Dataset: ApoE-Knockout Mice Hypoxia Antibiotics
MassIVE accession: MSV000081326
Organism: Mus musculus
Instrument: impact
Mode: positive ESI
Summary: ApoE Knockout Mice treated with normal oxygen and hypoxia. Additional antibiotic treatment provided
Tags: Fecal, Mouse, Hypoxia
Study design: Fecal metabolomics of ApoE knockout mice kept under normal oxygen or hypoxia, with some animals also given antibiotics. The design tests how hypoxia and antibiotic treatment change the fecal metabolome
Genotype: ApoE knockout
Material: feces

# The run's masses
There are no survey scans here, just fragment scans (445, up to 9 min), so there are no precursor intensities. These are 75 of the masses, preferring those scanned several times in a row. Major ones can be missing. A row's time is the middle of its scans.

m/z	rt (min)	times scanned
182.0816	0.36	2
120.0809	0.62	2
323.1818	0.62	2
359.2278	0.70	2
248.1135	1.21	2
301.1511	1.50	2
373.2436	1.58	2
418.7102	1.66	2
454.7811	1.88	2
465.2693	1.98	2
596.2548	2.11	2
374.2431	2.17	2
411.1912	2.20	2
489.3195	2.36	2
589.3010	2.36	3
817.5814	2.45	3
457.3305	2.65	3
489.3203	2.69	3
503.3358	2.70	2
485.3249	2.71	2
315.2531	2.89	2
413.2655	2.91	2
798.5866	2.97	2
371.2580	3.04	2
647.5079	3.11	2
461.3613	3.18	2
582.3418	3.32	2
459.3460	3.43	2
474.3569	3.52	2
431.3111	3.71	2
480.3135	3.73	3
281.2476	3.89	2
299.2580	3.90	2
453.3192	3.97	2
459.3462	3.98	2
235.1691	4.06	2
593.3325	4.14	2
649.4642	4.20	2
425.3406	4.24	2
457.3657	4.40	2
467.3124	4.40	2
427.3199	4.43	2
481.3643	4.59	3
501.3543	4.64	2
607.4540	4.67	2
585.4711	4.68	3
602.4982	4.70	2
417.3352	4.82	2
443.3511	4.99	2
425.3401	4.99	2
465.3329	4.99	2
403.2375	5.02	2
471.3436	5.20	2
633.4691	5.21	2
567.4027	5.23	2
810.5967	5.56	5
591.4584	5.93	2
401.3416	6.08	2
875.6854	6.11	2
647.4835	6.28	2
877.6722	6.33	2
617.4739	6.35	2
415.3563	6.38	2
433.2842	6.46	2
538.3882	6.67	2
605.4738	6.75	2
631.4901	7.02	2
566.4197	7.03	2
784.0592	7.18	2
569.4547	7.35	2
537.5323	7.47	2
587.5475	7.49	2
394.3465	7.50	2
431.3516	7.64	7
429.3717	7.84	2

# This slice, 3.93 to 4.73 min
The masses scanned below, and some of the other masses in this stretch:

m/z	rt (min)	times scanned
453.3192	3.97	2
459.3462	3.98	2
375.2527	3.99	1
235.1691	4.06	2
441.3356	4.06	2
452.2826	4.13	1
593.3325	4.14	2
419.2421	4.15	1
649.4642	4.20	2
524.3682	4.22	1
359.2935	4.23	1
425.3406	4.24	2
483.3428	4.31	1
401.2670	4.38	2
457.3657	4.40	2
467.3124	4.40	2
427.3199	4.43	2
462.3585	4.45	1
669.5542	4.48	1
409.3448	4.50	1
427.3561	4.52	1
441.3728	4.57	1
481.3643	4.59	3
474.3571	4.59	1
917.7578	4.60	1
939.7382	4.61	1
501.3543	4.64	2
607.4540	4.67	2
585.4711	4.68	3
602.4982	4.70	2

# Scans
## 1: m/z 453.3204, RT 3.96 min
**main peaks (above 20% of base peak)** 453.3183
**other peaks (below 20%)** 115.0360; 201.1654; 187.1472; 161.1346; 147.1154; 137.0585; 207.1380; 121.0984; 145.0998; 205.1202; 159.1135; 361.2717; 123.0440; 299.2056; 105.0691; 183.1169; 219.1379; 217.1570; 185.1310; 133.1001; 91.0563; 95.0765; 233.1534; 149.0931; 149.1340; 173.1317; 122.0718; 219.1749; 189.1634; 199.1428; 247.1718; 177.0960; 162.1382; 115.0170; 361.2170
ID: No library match. No confident formula. Fragments with one fitting formula: 173.1317 C13H17+, 133.1001 C10H13+, 105.0691 C8H9+.

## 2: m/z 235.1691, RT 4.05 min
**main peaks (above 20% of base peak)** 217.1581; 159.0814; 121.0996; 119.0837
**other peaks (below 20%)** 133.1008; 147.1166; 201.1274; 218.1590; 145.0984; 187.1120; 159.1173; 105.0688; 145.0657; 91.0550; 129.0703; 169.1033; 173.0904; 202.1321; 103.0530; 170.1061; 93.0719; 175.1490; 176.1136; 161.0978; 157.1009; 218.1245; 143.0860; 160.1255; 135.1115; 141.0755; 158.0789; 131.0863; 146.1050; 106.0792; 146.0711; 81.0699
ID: C15H23O2+; most likely C15H22O2 as [M+H]+. No structure assigned. Estimated probability 0.74.
Assigned peaks: 217.1581 C15H21O+ (loss of H2O); 201.1274 C14H17O+; 187.1120 C13H15O+; 159.1173 C12H15+ (loss of C3H8O2); 157.1009 C12H13+; 147.1166 C11H15+ (loss of C4H8O2); 133.1008 C10H13+; 131.0863 C10H11+; 129.0703 C10H9+; 105.0688 C8H9+; 91.0550 C7H7+; 81.0699 C6H9+

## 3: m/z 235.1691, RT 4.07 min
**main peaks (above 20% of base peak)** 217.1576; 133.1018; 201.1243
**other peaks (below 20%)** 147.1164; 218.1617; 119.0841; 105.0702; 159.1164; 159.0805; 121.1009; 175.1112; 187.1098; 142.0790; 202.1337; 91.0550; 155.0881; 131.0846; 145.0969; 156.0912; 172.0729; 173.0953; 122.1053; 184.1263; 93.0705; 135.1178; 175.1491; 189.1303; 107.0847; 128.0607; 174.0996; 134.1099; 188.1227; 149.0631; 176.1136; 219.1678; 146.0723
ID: The ion is C15H23O2+. Estimated probability 1.00.
Assigned peaks: 217.1576 C15H21O+ (loss of H2O); 202.1337 C14H18O+•; 175.1112 C12H15O+ (loss of C3H8O); 173.0953 C12H13O+; 159.1164 C12H15+ (loss of C3H8O2); 147.1164 C11H15+ (loss of C4H8O2); 133.1018 C10H13+; 131.0846 C10H11+; 121.1009 C9H13+; 107.0847 C8H11+; 105.0702 C8H9+; 93.0705 C7H9+; 91.0550 C7H7+

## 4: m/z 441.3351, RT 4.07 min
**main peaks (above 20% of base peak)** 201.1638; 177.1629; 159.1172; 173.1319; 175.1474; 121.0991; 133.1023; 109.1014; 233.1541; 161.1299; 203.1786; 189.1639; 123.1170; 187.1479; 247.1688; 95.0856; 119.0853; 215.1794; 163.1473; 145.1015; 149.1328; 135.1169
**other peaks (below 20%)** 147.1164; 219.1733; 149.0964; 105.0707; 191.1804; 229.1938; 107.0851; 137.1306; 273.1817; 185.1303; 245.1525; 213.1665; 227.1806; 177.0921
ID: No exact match. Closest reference: a known compound, COC(=O)CCC(C)C1CCC2C3CCC4C=CCCC4(C)C3CC(O)C12C ([M+H-H2O]+ 371.2945), shifted by +70.0419 (+C4H6O). That gives C29H45O3+. The link is tentative.
Assigned peaks: 247.1688 C16H23O2+; 245.1525 C16H21O2+; 233.1541 C15H21O2+; 229.1938 C17H25+; 219.1733 C15H23O+; 215.1794 C16H23+; 203.1786 C15H23+; 201.1638 C15H21+; 189.1639 C14H21+; 187.1479 C14H19+; 175.1474 C13H19+; 173.1319 C13H17+; 163.1473 C12H19+; 159.1172 C12H15+; 149.1328 C11H17+; 149.0964 C10H13O+; 147.1164 C11H15+; 145.1015 C11H13+; 135.1169 C10H15+; 123.1170 C9H15+; 119.0853 C9H11+; 109.1014 C8H13+; 107.0851 C8H11+; 105.0707 C8H9+; 95.0856 C7H11+

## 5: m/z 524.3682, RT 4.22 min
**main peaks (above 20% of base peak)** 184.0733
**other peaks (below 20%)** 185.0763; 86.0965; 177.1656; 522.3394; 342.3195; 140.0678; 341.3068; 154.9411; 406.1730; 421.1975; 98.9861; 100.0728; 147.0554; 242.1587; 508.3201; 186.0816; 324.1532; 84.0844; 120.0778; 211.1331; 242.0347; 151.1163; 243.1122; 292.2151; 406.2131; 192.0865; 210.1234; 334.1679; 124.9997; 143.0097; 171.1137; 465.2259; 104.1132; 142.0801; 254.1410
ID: Tentative composition C26H55NO7P+. Estimated probability 0.84. Class: Glycerophospholipids.
Assigned peaks: 211.1331 C12H19O3+; 184.0733 C5H15NO4P+; 143.0097 C2H8O5P+; 124.9997 C2H6O4P+; 86.0965 C5H12N+

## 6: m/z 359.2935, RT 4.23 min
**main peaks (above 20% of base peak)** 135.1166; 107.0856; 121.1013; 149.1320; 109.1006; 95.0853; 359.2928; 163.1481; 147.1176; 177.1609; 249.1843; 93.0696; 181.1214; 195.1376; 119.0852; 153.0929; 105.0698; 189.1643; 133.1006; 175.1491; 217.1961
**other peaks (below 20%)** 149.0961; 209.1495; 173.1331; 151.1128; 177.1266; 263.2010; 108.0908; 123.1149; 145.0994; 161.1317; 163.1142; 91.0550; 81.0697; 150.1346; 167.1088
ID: C24H40O3, seen as [M+H-H2O]+. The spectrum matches Lithocholic acid, CC(CCC(=O)O)C1CCC2C3CCC4CC(O)CCC4(C)C3CCC12C (MSI level 2). Isomers are not excluded.
Assigned peaks: 359.2928 C24H39O2+ (precursor); 263.2010 C17H27O2+ (loss of C7H12); 249.1843 C16H25O2+; 217.1961 C16H25+; 195.1376 C12H19O2+; 189.1643 C14H21+; 181.1214 C11H17O2+; 177.1266 C12H17O+; 163.1481 C12H19+; 161.1317 C12H17+; 149.1320 C11H17+; 149.0961 C10H13O+; 147.1176 C11H15+; 135.1166 C10H15+; 133.1006 C10H13+; 121.1013 C9H13+; 119.0852 C9H11+; 109.1006 C8H13+; 107.0856 C8H11+; 105.0698 C8H9+; 95.0853 C7H11+; 93.0696 C7H9+; 81.0697 C6H9+

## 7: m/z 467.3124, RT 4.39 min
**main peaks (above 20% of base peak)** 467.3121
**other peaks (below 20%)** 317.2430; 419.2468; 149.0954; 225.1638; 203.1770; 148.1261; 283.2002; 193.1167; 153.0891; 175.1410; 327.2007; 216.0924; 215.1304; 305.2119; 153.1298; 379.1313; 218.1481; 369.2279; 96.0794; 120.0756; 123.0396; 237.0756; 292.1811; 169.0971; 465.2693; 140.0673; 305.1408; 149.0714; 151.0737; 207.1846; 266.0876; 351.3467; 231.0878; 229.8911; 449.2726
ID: The ion is C28H44NaO4+. Another ion of the same compound would help confirm this.

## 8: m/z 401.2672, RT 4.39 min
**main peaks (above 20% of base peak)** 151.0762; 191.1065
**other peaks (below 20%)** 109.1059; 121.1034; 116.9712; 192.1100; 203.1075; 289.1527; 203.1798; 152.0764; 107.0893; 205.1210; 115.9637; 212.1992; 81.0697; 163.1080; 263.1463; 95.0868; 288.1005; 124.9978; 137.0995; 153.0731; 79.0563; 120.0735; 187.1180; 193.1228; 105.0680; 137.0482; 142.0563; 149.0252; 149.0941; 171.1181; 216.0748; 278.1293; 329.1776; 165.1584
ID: Tentative composition C25H37O4+.

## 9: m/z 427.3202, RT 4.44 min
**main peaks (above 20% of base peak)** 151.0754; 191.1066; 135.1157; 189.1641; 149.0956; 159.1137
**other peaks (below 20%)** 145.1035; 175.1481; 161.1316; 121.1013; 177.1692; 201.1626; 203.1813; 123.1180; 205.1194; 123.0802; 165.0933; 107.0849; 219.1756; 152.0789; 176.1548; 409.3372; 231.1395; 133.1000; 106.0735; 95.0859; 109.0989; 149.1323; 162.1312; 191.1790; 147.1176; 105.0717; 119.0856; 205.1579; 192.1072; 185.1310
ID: Tentative composition C28H43O3+. Estimated probability 0.80.
Assigned peaks: 205.1579 C14H21O+; 201.1626 C15H21+; 191.1790 C14H23+; 191.1066 C12H15O2+; 189.1641 C14H21+; 176.1548 C13H20+•; 175.1481 C13H19+; 161.1316 C12H17+; 151.0754 C9H11O2+; 149.1323 C11H17+; 149.0956 C10H13O+; 147.1176 C11H15+; 135.1157 C10H15+; 133.1000 C10H13+; 123.0802 C8H11O+; 121.1013 C9H13+; 119.0856 C9H11+; 107.0849 C8H11+; 95.0859 C7H11+

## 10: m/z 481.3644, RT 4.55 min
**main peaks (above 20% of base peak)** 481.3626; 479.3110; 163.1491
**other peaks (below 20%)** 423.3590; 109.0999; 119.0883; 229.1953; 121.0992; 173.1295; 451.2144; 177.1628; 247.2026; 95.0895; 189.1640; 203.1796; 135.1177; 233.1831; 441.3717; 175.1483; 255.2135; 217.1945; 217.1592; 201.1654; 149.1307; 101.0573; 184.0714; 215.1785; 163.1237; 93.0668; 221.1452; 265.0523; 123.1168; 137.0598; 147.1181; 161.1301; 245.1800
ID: The ion is C30H50NaO3+. A better scan would help confirm this.

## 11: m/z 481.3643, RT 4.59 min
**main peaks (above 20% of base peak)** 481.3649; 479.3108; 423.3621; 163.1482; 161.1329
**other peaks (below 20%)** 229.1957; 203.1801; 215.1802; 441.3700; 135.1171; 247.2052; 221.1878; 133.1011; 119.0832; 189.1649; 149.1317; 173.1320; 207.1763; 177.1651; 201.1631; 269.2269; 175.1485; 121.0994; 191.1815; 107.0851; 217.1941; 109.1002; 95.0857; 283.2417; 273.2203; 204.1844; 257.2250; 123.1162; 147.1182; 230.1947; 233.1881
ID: C30H50NaO3+; most likely C30H50O3 as [M+Na]+. No structure assigned. Estimated probability 0.84.
Assigned peaks: 481.3649 C30H50NaO3+ (precursor); 423.3621 C30H47O+; 283.2417 C21H31+; 273.2203 C19H29O+; 269.2269 C20H29+; 247.2052 C17H27O+; 233.1881 C14H26NaO+; 229.1957 C17H25+; 221.1878 C13H26NaO+; 217.1941 C16H25+; 215.1802 C16H23+; 203.1801 C15H23+; 201.1631 C15H21+; 175.1485 C13H19+; 173.1320 C13H17+; 163.1482 C12H19+; 161.1329 C12H17+; 149.1317 C11H17+; 135.1171 C10H15+; 133.1011 C10H13+; 123.1162 C9H15+; 109.1002 C8H13+; 107.0851 C8H11+; 95.0857 C7H11+

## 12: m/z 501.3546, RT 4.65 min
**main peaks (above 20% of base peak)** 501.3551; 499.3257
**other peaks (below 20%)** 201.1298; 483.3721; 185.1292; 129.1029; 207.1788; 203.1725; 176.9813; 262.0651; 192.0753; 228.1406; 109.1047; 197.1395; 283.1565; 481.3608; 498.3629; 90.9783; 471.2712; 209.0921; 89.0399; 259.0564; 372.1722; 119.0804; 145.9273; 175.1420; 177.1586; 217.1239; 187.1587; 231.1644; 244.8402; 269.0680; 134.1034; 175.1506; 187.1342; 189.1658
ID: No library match. No confident formula. Fragments with one fitting formula: 129.1029 C6H13N2O+, 119.0804 C4H11N2O2+.

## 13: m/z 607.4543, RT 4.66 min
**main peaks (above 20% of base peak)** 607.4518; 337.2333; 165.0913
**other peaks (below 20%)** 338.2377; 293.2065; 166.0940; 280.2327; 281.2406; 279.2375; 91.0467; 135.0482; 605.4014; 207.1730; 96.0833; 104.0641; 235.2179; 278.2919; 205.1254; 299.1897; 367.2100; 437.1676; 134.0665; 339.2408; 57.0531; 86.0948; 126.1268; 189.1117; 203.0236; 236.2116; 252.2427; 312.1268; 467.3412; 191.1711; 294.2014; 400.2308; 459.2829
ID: Tentative composition C34H64NaO7+.
Assigned peaks: 607.4518 C34H64NaO7+ (precursor); 367.2100 C18H32NaO6+; 337.2333 C18H34NaO4+; 293.2065 C16H30NaO3+; 207.1730 C14H23O+; 189.1117 C9H17O4+; 165.0913 C10H13O2+

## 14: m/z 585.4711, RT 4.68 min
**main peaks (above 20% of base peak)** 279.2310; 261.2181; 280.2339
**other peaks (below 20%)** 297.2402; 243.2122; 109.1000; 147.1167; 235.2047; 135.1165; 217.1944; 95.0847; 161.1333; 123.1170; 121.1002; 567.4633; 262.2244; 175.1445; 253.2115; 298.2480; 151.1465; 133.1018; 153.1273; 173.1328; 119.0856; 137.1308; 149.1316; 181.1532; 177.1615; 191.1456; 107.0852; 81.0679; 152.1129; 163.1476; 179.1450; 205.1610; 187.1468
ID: Tentative composition C34H65O7+.
Assigned peaks: 567.4633 C34H63O6+ (loss of H2O); 297.2402 C18H33O3+; 279.2310 C18H31O2+; 235.2047 C16H27O+; 217.1944 C16H25+; 187.1468 C14H19+; 173.1328 C13H17+; 163.1476 C12H19+; 153.1273 C10H17O+; 149.1316 C11H17+; 147.1167 C11H15+; 135.1165 C10H15+; 133.1018 C10H13+; 123.1170 C9H15+; 121.1002 C9H13+; 119.0856 C9H11+; 109.1000 C8H13+; 107.0852 C8H11+; 95.0847 C7H11+

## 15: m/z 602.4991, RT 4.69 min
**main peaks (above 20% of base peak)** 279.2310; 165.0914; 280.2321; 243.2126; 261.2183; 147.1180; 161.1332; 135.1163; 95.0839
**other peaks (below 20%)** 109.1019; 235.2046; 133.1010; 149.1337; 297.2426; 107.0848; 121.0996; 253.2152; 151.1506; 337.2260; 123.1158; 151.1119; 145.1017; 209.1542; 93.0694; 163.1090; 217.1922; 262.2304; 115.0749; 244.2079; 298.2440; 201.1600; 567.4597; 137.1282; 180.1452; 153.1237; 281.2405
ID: Tentative composition C34H68NO7+. Estimated probability 0.54.
Assigned peaks: 567.4597 C34H63O6+ (loss of H2O + NH3); 297.2426 C18H33O3+; 279.2310 C18H31O2+; 253.2152 C16H29O2+; 235.2046 C16H27O+; 209.1542 C13H21O2+; 165.0914 C10H13O2+; 161.1332 C12H17+; 151.1119 C10H15O+; 145.1017 C11H13+; 135.1163 C10H15+; 133.1010 C10H13+; 123.1158 C9H15+; 115.0749 C6H11O2+; 109.1019 C8H13+; 107.0848 C8H11+; 93.0694 C7H9+

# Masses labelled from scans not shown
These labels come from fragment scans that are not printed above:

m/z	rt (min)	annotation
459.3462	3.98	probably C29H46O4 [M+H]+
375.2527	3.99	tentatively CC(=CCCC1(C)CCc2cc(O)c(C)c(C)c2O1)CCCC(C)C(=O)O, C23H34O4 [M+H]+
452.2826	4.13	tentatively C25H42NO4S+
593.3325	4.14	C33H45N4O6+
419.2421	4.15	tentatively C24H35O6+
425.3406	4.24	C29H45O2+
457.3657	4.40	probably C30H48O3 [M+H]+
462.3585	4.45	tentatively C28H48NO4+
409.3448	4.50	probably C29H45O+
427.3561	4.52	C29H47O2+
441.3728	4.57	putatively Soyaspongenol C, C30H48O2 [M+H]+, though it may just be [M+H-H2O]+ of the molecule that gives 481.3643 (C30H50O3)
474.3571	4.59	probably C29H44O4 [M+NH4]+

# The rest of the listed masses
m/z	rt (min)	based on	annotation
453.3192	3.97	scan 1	unlabelled
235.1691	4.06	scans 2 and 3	probably C15H22O2 [M+H]+
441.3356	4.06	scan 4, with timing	probably [M+H-H2O]+ of the molecule that gives 459.3462 (C29H46O4)
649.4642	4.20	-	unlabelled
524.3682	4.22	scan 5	tentatively C26H55NO7P+
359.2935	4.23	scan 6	putatively Lithocholic acid, C24H40O3 [M+H-H2O]+
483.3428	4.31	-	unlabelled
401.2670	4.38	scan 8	tentatively C25H37O4+
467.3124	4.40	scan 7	probably C28H44NaO4+
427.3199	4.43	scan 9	tentatively C28H43O3+
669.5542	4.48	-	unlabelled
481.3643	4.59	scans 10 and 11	probably C30H50O3 [M+Na]+
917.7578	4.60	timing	probably [2M+H]+ of the molecule that gives 481.3643 (C30H50O3)
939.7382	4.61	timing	probably [2M+Na]+ of the molecule that gives 481.3643 (C30H50O3)
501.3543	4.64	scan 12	unlabelled
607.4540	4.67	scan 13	tentatively C34H64NaO7+
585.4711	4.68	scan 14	tentatively C34H65O7+
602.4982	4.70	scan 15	tentatively C34H68NO7+

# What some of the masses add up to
- At 3.98 min, 2 masses probably come from one molecule, C29H46O4: 459.3462 [M+H]+ and 441.3356 [M+H-H2O]+.
- At 4.59 min, 3 masses probably come from one molecule, C30H50O3: 481.3643 [M+Na]+, 917.7578 [2M+H]+ and 939.7382 [2M+Na]+.